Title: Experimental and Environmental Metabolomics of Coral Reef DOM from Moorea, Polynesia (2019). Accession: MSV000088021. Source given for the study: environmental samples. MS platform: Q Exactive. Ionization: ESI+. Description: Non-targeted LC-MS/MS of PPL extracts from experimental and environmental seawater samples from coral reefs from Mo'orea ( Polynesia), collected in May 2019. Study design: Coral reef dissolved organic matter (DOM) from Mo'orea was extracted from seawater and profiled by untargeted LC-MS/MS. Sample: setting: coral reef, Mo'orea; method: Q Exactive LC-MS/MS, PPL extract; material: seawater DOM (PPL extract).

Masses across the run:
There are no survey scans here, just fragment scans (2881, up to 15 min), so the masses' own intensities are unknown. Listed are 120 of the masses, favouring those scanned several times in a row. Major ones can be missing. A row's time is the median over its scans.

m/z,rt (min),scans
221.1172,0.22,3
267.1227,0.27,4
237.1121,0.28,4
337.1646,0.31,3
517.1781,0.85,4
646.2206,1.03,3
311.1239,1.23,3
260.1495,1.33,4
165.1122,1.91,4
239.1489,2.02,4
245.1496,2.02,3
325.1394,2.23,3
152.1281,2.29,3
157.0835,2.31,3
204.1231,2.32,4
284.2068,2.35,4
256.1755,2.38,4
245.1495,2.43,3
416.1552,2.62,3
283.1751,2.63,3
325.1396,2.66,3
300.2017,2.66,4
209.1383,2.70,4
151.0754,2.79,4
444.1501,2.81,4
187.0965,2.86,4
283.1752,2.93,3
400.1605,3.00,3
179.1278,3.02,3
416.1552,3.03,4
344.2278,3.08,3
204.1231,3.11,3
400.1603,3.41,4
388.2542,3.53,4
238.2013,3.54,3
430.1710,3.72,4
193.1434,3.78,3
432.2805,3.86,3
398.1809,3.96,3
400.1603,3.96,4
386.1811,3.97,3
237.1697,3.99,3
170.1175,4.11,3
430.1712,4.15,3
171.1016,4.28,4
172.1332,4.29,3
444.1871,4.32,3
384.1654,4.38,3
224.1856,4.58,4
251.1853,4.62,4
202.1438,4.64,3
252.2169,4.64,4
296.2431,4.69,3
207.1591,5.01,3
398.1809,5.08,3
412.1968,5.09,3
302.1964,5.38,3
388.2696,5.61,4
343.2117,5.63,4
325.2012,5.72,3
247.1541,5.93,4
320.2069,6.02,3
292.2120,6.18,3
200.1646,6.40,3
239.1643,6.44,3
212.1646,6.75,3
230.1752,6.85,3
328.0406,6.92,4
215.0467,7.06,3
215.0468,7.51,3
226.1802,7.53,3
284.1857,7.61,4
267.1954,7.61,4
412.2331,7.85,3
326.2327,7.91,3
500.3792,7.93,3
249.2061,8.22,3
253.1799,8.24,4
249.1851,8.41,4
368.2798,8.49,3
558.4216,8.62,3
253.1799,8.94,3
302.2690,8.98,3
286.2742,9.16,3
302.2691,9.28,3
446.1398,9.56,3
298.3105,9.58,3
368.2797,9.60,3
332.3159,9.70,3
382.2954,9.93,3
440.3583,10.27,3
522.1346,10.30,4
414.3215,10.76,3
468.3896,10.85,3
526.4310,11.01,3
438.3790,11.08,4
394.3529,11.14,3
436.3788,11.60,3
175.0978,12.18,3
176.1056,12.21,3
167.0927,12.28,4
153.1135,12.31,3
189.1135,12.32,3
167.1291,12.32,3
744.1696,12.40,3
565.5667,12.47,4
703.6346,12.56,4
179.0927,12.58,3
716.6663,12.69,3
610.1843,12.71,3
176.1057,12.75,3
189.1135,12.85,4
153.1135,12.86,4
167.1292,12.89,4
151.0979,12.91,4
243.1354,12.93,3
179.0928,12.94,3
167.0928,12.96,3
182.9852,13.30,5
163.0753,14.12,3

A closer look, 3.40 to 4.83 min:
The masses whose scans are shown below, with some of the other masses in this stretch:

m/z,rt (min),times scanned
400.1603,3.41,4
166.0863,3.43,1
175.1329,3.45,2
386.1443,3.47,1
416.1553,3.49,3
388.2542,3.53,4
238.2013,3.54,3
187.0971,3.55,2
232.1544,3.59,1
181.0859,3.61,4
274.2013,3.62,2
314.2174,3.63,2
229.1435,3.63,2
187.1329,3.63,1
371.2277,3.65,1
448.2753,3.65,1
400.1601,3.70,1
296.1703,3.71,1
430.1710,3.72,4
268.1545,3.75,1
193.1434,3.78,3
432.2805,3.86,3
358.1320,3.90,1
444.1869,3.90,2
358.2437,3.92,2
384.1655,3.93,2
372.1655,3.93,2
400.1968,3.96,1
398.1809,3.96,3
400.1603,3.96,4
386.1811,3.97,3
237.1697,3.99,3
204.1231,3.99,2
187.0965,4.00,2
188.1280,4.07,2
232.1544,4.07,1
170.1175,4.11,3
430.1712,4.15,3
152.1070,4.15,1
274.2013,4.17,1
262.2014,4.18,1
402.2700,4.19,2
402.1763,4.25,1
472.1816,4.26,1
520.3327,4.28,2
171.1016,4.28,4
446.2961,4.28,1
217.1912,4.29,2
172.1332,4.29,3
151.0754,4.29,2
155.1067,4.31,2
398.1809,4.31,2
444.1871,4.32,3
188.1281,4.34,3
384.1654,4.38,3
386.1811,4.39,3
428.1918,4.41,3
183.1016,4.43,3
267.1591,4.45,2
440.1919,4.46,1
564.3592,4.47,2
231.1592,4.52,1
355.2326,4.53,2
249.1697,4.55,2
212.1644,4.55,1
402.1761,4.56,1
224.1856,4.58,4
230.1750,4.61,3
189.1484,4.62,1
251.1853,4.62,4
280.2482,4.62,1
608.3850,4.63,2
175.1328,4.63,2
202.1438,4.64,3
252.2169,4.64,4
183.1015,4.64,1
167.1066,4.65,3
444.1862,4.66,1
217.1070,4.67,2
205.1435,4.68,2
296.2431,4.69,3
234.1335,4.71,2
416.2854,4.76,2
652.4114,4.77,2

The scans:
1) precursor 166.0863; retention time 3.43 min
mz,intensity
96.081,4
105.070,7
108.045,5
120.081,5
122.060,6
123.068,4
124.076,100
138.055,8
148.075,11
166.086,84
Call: Ion formula C9H12NO2+; adduct and structure open. (p = 0.99).
Assigned peaks:
- 166.086 precursor
- 148.075 C9H10NO+
- 138.055 C7H8NO2+
- 124.076 C7H10NO+
- 122.060 C7H8NO+
- 120.081 C8H10N+
- 108.045 C6H6NO+
- 105.070 C8H9+
- 96.081 C6H10N+

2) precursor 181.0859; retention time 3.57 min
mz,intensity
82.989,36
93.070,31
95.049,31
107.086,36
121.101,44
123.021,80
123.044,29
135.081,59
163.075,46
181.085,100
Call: Ion formula C10H13O3+; adduct and structure open. (p = 1.00).
Assigned peaks:
- 181.085 precursor
- 163.075 C10H11O2+
- 135.081 C9H11O+
- 123.044 C7H7O2+
- 107.086 C8H11+
- 95.049 C6H7O+
- 93.070 C7H9+

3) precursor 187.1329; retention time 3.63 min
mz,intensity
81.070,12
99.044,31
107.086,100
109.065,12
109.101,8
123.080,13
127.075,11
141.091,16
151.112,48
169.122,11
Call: C10H19O3+; most likely C10H18O3 as [M+H]+. No structure assigned. (p = 0.92).
Assigned peaks:
- 169.122 C10H17O2+
- 151.112 C10H15O+
- 141.091 C8H13O2+
- 127.075 C7H11O2+
- 109.101 C8H13+
- 109.065 C7H9O+
- 107.086 C8H11+
- 99.044 C5H7O2+
- 81.070 C6H9+

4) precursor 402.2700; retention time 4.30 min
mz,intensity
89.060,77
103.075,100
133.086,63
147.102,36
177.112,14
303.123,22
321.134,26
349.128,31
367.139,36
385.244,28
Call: [M+NH4]+ of C17H36O9; a weak lead is COCCOCCOCCOCCOCCOCCOCCOCCO or something close to it. (p = 0.52).
Chance of each structure for C17H36O9 [M+NH4]+:
- 0.35 COCCOCCOCCOCCOCCOCCOCCOCCO
- 0.65 something else
Assigned peaks:
- 385.244 C17H37O9+
- 177.112 C8H17O4+
- 147.102 C7H15O3+
- 133.086 C6H13O3+
- 103.075 C5H11O2+
- 89.060 C4H9O2+

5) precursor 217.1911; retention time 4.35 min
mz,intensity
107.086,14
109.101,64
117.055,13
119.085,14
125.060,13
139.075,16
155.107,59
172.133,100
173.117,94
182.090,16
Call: Possibly a dimer of the ion at 109.101. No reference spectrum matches. No confident formula. Losses from the precursor: C2H7N to 172.133. Low-mass fragments fit 172.133 C9H18NO2+, 109.101 C8H13+.

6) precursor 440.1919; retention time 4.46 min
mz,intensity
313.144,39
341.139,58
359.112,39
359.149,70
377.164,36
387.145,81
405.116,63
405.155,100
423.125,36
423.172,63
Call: C21H30NO9+; most likely C21H26O9 as [M+NH4]+. No structure assigned. This scan alone may not settle the call. (p = 0.90).
Assigned peaks:
- 405.155 C21H25O8+
- 359.149 C20H23O6+
- 359.112 C19H19O7+
- 341.139 C20H21O5+
- 313.144 C19H21O4+

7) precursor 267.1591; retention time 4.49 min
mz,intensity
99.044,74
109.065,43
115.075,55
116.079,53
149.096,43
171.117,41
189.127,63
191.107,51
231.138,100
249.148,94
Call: Ion formula C15H23O4+; adduct and structure open. (p = 1.00).
Assigned peaks:
- 249.148 C15H21O3+
- 231.138 C15H19O2+
- 191.107 C12H15O2+
- 189.127 C13H17O+
- 171.117 C13H15+
- 149.096 C10H13O+
- 115.075 C6H11O2+
- 109.065 C7H9O+
- 99.044 C5H7O2+

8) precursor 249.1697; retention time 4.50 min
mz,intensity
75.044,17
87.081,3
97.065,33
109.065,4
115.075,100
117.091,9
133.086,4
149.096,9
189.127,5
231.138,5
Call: C12H25O5+; most likely C12H24O5 as [M+H]+. No structure assigned. (p = 0.99).
Assigned peaks:
- 149.096 C10H13O+
- 133.086 C6H13O3+
- 117.091 C6H13O2+
- 115.075 C6H11O2+
- 109.065 C7H9O+
- 97.065 C6H9O+
- 75.044 C3H7O2+

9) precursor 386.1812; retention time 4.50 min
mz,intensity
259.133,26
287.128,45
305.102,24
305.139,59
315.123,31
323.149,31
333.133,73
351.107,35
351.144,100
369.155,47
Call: C18H28NO8+; most likely C18H24O8 as [M+NH4]+. No structure assigned. (p = 0.98).
Assigned peaks:
- 369.155 C18H25O8+
- 351.144 C18H23O7+
- 333.133 C18H21O6+
- 323.149 C17H23O6+
- 315.123 C18H19O5+
- 305.139 C17H21O5+
- 305.102 C16H17O6+
- 287.128 C17H19O4+
- 259.133 C16H19O3+

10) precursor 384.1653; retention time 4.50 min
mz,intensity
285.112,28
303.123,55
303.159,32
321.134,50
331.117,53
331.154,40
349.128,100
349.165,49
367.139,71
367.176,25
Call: Ion formula C18H26NO8+; adduct and structure open. (p = 1.00).
Assigned peaks:
- 367.139 C18H23O8+
- 349.128 C18H21O7+
- 331.117 C18H19O6+
- 321.134 C17H21O6+
- 303.123 C17H19O5+
- 285.112 C17H17O4+

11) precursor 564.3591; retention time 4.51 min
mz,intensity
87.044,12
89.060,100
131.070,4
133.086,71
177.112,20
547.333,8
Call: C24H50O13, seen as [M+NH4]+. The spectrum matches dodecaethylene glycol, OCCOCCOCCOCCOCCOCCOCCOCCOCCOCCOCCOCCO (MSI level 2).
Assigned peaks:
- 547.333 C24H51O13+
- 177.112 C8H17O4+ from *CCOCCOCCOCCO
- 133.086 C6H13O3+ from *CCOCCOCCO
- 131.070 C6H11O3+
- 89.060 C4H9O2+ from *CCOCCO
- 87.044 C4H7O2+

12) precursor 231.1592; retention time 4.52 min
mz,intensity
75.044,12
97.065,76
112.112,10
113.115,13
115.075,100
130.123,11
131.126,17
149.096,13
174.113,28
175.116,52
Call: Elutes with scan 8, and the two masses fit one molecule, C12H24O5, as [M+H]+ there and [M+H-H2O]+ here. That would make the ion C12H23O4+.
Assigned peaks:
- 149.096 C10H13O+
- 115.075 C6H11O2+
- 97.065 C6H9O+
- 75.044 C3H7O2+

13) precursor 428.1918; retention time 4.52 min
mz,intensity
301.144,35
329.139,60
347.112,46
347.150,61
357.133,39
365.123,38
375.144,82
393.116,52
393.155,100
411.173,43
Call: C20H30NO9+; most likely C20H26O9 as [M+NH4]+. No structure assigned. (p = 0.98).
Assigned peaks:
- 393.155 C20H25O8+
- 375.144 C20H23O7+
- 365.123 C18H21O8+
- 357.133 C20H21O6+
- 347.150 C19H23O6+
- 347.112 C18H19O7+
- 329.139 C19H21O5+
- 301.144 C18H21O4+

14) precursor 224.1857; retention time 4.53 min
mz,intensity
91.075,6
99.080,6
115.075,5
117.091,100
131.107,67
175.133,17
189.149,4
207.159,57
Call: C10H26NO4+; most likely C10H22O4 as [M+NH4]+. No structure assigned. (p = 0.98).
Chance of each structure for C10H22O4 [M+NH4]+:
- 0.08 COCC(C)OCC(C)OCC(C)O
- 0.07 3-[3-(3-methoxypropoxy)propoxy]propan-1-ol, COCCCOCCCOCCCO
- 0.07 1-[1-(2-methoxypropoxy)propan-2-yloxy]propan-2-ol, COC(C)COCC(C)OCC(C)O
- 0.03 1-[2-(2-methoxypropoxy)propoxy]propan-2-ol, COC(C)COC(C)COCC(C)O
- 0.75 something else
Assigned peaks:
- 207.159 C10H23O4+
- 189.149 C10H21O3+
- 175.133 C9H19O3+
- 131.107 C7H15O2+
- 117.091 C6H13O2+
- 115.075 C6H11O2+
- 99.080 C6H11O+
- 91.075 C4H11O2+

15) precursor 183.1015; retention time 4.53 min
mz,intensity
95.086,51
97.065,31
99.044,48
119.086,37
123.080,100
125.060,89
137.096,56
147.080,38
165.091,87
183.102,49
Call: Ion formula C10H15O3+; adduct and structure open. (p = 1.00).
Assigned peaks:
- 183.102 precursor
- 165.091 C10H13O2+
- 147.080 C10H11O+
- 137.096 C9H13O+
- 125.060 C7H9O2+
- 119.086 C9H11+
- 99.044 C5H7O2+
- 97.065 C6H9O+
- 95.086 C7H11+

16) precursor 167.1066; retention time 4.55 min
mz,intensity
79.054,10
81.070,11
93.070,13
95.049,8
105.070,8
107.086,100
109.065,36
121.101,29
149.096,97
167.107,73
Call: Ion formula C10H15O2+; adduct and structure open. Possibly formed in the source. (p = 1.00).
Assigned peaks:
- 167.107 precursor
- 149.096 C10H13O+
- 109.065 C7H9O+
- 107.086 C8H11+
- 105.070 C8H9+
- 95.049 C6H7O+
- 93.070 C7H9+
- 81.070 C6H9+
- 79.054 C6H7+

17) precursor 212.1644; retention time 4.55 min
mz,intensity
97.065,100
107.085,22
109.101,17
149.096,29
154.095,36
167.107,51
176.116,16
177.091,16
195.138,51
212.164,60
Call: Ion formula C12H22NO2+; adduct and structure open. This scan alone may not settle the call. (p = 0.95).
Assigned peaks:
- 212.164 precursor
- 195.138 C12H19O2+
- 167.107 C10H15O2+
- 149.096 C10H13O+
- 109.101 C8H13+
- 107.085 C8H11+
- 97.065 C6H9O+

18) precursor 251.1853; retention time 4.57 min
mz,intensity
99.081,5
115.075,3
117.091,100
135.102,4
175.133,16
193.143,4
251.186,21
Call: Ion formula C12H27O5+; adduct and structure open. (p = 1.00).
Assigned peaks:
- 251.186 precursor
- 175.133 C9H19O3+
- 117.091 C6H13O2+
- 99.081 C6H11O+

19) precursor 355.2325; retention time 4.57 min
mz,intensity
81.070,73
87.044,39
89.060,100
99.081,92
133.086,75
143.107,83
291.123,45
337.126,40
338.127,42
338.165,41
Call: C16H35O8+; most likely C16H34O8 as [M+H]+. No structure assigned. (p = 0.93).
Assigned peaks:
- 143.107 C8H15O2+
- 133.086 C6H13O3+
- 99.081 C6H11O+
- 89.060 C4H9O2+
- 87.044 C4H7O2+
- 81.070 C6H9+

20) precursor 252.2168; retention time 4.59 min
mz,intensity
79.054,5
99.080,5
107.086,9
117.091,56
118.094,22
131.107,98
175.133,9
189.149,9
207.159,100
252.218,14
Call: C12H30NO4+; most likely C12H26O4 as [M+NH4]+. No structure assigned. (p = 0.94).
Assigned peaks:
- 252.218 precursor
- 207.159 C10H23O4+
- 189.149 C10H21O3+
- 175.133 C9H19O3+
- 131.107 C7H15O2+
- 117.091 C6H13O2+
- 107.086 C8H11+
- 99.080 C6H11O+
- 79.054 C6H7+

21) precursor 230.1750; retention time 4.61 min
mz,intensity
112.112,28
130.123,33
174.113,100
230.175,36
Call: [M+H]+ of C12H23NO3, probably Icaridin, CCC(C)OC(=O)N1CCCCC1CCO. (p = 0.81).
Chance of each structure for C12H23NO3 [M+H]+:
- 0.81 Icaridin, CCC(C)OC(=O)N1CCCCC1CCO
- 0.19 something else
Assigned peaks:
- 230.175 precursor
- 174.113 C8H16NO3+ from *OC(=O)N1CCCCC1CCO
- 130.123 C7H16NO+ from *N1CCCCC1CCO
- 112.112 C7H14N+

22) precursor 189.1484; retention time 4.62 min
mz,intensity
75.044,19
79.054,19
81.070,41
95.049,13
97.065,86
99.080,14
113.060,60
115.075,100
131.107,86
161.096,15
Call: C10H21O3+; most likely C10H20O3 as [M+H]+. No structure assigned. (p = 0.76).
Assigned peaks:
- 131.107 C7H15O2+
- 115.075 C6H11O2+
- 99.080 C6H11O+
- 97.065 C6H9O+
- 95.049 C6H7O+
- 81.070 C6H9+
- 79.054 C6H7+
- 75.044 C3H7O2+

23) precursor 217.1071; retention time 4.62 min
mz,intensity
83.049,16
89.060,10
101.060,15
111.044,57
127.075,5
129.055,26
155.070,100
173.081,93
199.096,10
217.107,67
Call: Ion formula C10H17O5+; adduct and structure open. (p = 0.99).
Assigned peaks:
- 217.107 precursor
- 199.096 C10H15O4+
- 173.081 C8H13O4+
- 155.070 C8H11O3+
- 129.055 C6H9O3+
- 127.075 C7H11O2+
- 111.044 C6H7O2+
- 101.060 C5H9O2+
- 89.060 C4H9O2+
- 83.049 C5H7O+

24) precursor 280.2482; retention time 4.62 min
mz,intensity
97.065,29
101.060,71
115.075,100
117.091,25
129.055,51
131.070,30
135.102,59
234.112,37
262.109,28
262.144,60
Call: Ion formula probably C14H34NO4+. The call may need more than this one scan. (p = 0.57).
Chance of each structure for C14H30O4 [M+NH4]+:
- 0.38 1-[2-[2-(2-butoxyethoxy)ethoxy]ethoxy]butane, CCCCOCCOCCOCCOCCCC
- 0.62 something else
Assigned peaks:
- 135.102 C6H15O3+
- 131.070 C6H11O3+
- 117.091 C6H13O2+
- 115.075 C6H11O2+
- 101.060 C5H9O2+
- 97.065 C6H9O+

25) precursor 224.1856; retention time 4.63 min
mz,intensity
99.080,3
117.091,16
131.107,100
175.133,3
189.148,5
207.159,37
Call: C10H26NO4+; most likely C10H22O4 as [M+NH4]+. No structure assigned. (p = 0.99).
Chance of each structure for C10H22O4 [M+NH4]+:
- 0.08 COCC(C)OCC(C)OCC(C)O
- 0.07 3-[3-(3-methoxypropoxy)propoxy]propan-1-ol, COCCCOCCCOCCCO
- 0.07 1-[1-(2-methoxypropoxy)propan-2-yloxy]propan-2-ol, COC(C)COCC(C)OCC(C)O
- 0.03 1-[2-(2-methoxypropoxy)propoxy]propan-2-ol, COC(C)COC(C)COCC(C)O
- 0.75 something else
Assigned peaks:
- 207.159 C10H23O4+
- 189.148 C10H21O3+
- 131.107 C7H15O2+
- 117.091 C6H13O2+

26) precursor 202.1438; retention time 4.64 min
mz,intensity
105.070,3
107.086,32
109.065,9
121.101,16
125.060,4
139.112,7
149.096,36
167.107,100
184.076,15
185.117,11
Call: C10H20NO3+; most likely C10H16O3 as [M+NH4]+. No structure assigned. (p = 0.99).
Chance of each structure for C10H16O3 [M+NH4]+:
- 0.17 CC(=O)CCCCC1CCC(=O)O1 (in silico)
- 0.03 CC(=O)CCC1CC(=O)OC1(C)C
- 0.03 6,6-dimethyl-5-(2-oxopropyl)oxan-2-one, CC(=O)CC1CCC(=O)OC1(C)C
- 0.77 something else
Assigned peaks:
- 185.117 C10H17O3+
- 167.107 C10H15O2+
- 149.096 C10H13O+
- 139.112 C9H15O+
- 109.065 C7H9O+
- 107.086 C8H11+

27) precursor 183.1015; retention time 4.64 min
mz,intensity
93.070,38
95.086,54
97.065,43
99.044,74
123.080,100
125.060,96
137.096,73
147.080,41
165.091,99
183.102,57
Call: Ion formula C10H15O3+; adduct and structure open. (p = 1.00).
Assigned peaks:
- 183.102 precursor
- 165.091 C10H13O2+
- 147.080 C10H11O+
- 137.096 C9H13O+
- 125.060 C7H9O2+
- 99.044 C5H7O2+
- 97.065 C6H9O+
- 95.086 C7H11+
- 93.070 C7H9+

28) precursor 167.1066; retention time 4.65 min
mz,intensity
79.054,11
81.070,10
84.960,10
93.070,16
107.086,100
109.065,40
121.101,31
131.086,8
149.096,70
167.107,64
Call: Ion formula C10H15O2+; adduct and structure open. Possibly formed in the source. (p = 1.00).
Assigned peaks:
- 167.107 precursor
- 149.096 C10H13O+
- 131.086 C10H11+
- 109.065 C7H9O+
- 107.086 C8H11+
- 93.070 C7H9+
- 81.070 C6H9+
- 79.054 C6H7+

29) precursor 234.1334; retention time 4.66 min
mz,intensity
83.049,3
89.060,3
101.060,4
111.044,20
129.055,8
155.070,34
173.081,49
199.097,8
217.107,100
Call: Ion formula C10H20NO5+; adduct and structure open. (p = 1.00).
Assigned peaks:
- 217.107 C10H17O5+
- 199.097 C10H15O4+
- 173.081 C8H13O4+
- 155.070 C8H11O3+
- 129.055 C6H9O3+
- 111.044 C6H7O2+

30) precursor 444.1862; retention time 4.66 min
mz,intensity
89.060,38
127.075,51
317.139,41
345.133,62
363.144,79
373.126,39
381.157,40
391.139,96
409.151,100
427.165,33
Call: C20H30NO10+; most likely C20H26O10 as [M+NH4]+. No structure assigned. (p = 0.96).
Assigned peaks:
- 391.139 C20H23O8+
- 363.144 C19H23O7+
- 345.133 C19H21O6+
- 317.139 C18H21O5+
- 127.075 C7H11O2+
- 89.060 C4H9O2+

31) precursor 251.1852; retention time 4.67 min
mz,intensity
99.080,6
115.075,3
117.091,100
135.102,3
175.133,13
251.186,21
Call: Ion formula C12H27O5+; adduct and structure open. (p = 1.00).
Assigned peaks:
- 251.186 precursor
- 175.133 C9H19O3+
- 117.091 C6H13O2+
- 99.080 C6H11O+

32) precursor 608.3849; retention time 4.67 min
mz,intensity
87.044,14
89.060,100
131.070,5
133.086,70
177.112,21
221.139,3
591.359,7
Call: [M+NH4]+ of C26H54O14. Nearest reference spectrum HO-PEG13-OH, C(O)COCCOCCOCCOCCOCCOCCOCCOCCOCCOCCOCCOCCO; the fit is partial, so an isomer is as likely.
Assigned peaks:
- 221.139 C10H21O5+
- 177.112 C8H17O4+
- 133.086 C6H13O3+
- 89.060 C4H9O2+
- 87.044 C4H7O2+

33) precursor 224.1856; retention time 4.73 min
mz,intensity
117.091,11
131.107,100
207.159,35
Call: C10H26NO4+; most likely C10H22O4 as [M+NH4]+. No structure assigned. (p = 0.99). Class: Organooxygen compounds.
Chance of each structure for C10H22O4 [M+NH4]+:
- 0.08 COCC(C)OCC(C)OCC(C)O
- 0.07 3-[3-(3-methoxypropoxy)propoxy]propan-1-ol, COCCCOCCCOCCCO
- 0.07 1-[1-(2-methoxypropoxy)propan-2-yloxy]propan-2-ol, COC(C)COCC(C)OCC(C)O
- 0.03 1-[2-(2-methoxypropoxy)propoxy]propan-2-ol, COC(C)COC(C)COCC(C)O
- 0.75 something else
Assigned peaks:
- 207.159 C10H23O4+
- 131.107 C7H15O2+
- 117.091 C6H13O2+

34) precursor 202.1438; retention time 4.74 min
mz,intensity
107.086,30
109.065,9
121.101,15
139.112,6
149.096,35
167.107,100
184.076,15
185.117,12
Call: C10H20NO3+; most likely C10H16O3 as [M+NH4]+. No structure assigned. (p = 0.99).
Chance of each structure for C10H16O3 [M+NH4]+:
- 0.17 CC(=O)CCCCC1CCC(=O)O1 (in silico)
- 0.03 CC(=O)CCC1CC(=O)OC1(C)C
- 0.03 6,6-dimethyl-5-(2-oxopropyl)oxan-2-one, CC(=O)CC1CCC(=O)OC1(C)C
- 0.77 something else
Assigned peaks:
- 185.117 C10H17O3+
- 167.107 C10H15O2+
- 149.096 C10H13O+
- 139.112 C9H15O+
- 109.065 C7H9O+
- 107.086 C8H11+

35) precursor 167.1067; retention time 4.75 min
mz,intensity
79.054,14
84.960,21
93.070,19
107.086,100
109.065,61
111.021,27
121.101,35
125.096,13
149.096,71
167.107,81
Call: Ion formula C10H15O2+; adduct and structure open. Possibly formed in the source. (p = 1.00).
Assigned peaks:
- 167.107 precursor
- 149.096 C10H13O+
- 125.096 C8H13O+
- 109.065 C7H9O+
- 107.086 C8H11+
- 93.070 C7H9+
- 79.054 C6H7+

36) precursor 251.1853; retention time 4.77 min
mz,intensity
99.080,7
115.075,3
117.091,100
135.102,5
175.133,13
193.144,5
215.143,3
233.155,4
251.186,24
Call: Ion formula C12H27O5+; adduct and structure open. (p = 1.00).
Assigned peaks:
- 251.186 precursor
- 193.144 C9H21O4+
- 175.133 C9H19O3+
- 135.102 C6H15O3+
- 117.091 C6H13O2+
- 99.080 C6H11O+

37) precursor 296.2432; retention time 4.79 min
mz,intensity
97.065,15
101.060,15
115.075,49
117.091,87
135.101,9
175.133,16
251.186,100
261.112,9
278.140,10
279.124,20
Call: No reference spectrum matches. No confident formula. Losses from the precursor: C2H7N to 251.186. Low-mass fragments fit 135.101 C6H15O3+.

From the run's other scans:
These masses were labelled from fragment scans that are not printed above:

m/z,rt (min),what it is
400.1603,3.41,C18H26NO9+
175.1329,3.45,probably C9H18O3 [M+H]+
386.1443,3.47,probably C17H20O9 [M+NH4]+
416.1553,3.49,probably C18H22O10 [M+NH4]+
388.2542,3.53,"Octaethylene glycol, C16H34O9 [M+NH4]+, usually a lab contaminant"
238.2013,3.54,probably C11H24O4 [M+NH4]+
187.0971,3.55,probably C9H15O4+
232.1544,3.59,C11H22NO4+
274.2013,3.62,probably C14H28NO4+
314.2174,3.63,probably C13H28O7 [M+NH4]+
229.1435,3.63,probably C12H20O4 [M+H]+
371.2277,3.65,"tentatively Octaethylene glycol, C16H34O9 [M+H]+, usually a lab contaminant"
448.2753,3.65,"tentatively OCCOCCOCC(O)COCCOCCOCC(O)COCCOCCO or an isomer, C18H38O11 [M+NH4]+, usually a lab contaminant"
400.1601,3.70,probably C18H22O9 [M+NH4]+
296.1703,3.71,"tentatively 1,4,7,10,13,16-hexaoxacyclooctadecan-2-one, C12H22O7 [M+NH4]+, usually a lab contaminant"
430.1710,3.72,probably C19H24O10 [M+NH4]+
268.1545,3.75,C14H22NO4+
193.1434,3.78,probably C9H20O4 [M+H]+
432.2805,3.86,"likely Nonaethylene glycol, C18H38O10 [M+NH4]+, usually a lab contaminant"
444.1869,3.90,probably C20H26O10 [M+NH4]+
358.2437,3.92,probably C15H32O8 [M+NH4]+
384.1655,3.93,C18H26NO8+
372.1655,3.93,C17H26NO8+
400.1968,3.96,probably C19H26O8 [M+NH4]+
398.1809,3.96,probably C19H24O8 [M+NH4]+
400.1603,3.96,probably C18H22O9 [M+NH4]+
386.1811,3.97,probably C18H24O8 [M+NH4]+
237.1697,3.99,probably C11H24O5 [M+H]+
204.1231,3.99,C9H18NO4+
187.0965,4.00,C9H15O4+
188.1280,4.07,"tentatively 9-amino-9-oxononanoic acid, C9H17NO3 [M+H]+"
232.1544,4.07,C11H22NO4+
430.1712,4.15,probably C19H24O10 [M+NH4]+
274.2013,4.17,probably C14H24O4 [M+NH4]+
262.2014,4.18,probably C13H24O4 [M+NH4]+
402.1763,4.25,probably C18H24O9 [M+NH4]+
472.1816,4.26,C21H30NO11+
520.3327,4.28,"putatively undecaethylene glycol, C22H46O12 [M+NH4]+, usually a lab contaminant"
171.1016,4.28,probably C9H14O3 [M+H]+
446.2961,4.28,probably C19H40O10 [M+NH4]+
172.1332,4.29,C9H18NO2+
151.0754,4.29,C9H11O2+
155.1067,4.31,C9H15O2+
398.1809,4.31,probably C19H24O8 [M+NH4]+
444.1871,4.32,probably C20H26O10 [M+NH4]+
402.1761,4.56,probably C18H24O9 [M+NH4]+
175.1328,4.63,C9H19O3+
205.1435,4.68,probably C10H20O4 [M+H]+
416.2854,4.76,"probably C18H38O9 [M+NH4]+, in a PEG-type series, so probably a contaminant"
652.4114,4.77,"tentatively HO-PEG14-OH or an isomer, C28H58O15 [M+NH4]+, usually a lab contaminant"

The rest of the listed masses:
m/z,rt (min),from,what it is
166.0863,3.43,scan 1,C9H12NO2+
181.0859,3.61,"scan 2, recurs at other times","C10H13O3+ (perhaps background, or a peak's tail)"
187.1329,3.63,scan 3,probably C10H18O3 [M+H]+
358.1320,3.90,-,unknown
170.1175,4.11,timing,probably [M+H-H2O]+ of the molecule that gives 188.1280 (tentatively 9-amino-9-oxononanoic acid)
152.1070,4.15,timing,probably [M+H-2H2O]+ of the molecule that gives 188.1280 (tentatively 9-amino-9-oxononanoic acid)
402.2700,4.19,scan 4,"tentatively COCCOCCOCCOCCOCCOCCOCCOCCO or an isomer, C17H36O9 [M+NH4]+, usually a lab contaminant"
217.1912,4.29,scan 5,unknown
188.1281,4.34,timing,probably [M+NH4]+ of the molecule that gives 171.1016 (C9H14O3)
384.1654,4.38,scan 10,C18H26NO8+
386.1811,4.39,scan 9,probably C18H24O8 [M+NH4]+
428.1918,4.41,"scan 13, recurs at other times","probably C20H26O9 [M+NH4]+ (perhaps background, or a peak's tail)"
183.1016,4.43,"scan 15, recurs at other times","C10H15O3+ (perhaps background, or a peak's tail)"
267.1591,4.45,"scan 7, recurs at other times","C15H23O4+ (perhaps background, or a peak's tail)"
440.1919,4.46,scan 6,probably C21H26O9 [M+NH4]+
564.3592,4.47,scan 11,"putatively dodecaethylene glycol, C24H50O13 [M+NH4]+, usually a lab contaminant"
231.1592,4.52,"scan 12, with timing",probably [M+H-H2O]+ of the molecule that gives 249.1697 (C12H24O5)
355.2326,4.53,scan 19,probably C16H34O8 [M+H]+
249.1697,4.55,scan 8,probably C12H24O5 [M+H]+
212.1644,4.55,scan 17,probably C12H22NO2+
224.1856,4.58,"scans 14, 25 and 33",probably C10H22O4 [M+NH4]+
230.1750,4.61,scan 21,"likely Icaridin, C12H23NO3 [M+H]+"
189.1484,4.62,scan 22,probably C10H20O3 [M+H]+
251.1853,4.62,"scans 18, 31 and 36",C12H27O5+
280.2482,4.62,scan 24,tentatively C14H34NO4+
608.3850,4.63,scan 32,"tentatively HO-PEG13-OH or an isomer, C26H54O14 [M+NH4]+, usually a lab contaminant"
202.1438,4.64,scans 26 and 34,probably C10H16O3 [M+NH4]+
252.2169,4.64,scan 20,probably C12H26O4 [M+NH4]+
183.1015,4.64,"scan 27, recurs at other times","C10H15O3+ (perhaps background, or a peak's tail)"
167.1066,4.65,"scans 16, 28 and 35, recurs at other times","C10H15O2+ (perhaps background, or a peak's tail)"
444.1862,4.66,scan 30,probably C20H26O10 [M+NH4]+
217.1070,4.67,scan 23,C10H17O5+
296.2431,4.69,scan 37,unknown
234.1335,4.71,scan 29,C10H20NO5+

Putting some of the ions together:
- At 4.07 min, 3 masses probably come from one molecule, tentatively 9-amino-9-oxononanoic acid (C9H17NO3): 188.1280 [M+H]+, 170.1175 [M+H-H2O]+ and 152.1070 [M+H-2H2O]+.
- At 4.28 min, 2 masses probably come from one molecule, C9H14O3: 171.1016 [M+H]+ and 188.1281 [M+NH4]+.
- At 4.55 min, 2 masses probably come from one molecule, C12H24O5: 249.1697 [M+H]+ and 231.1592 [M+H-H2O]+.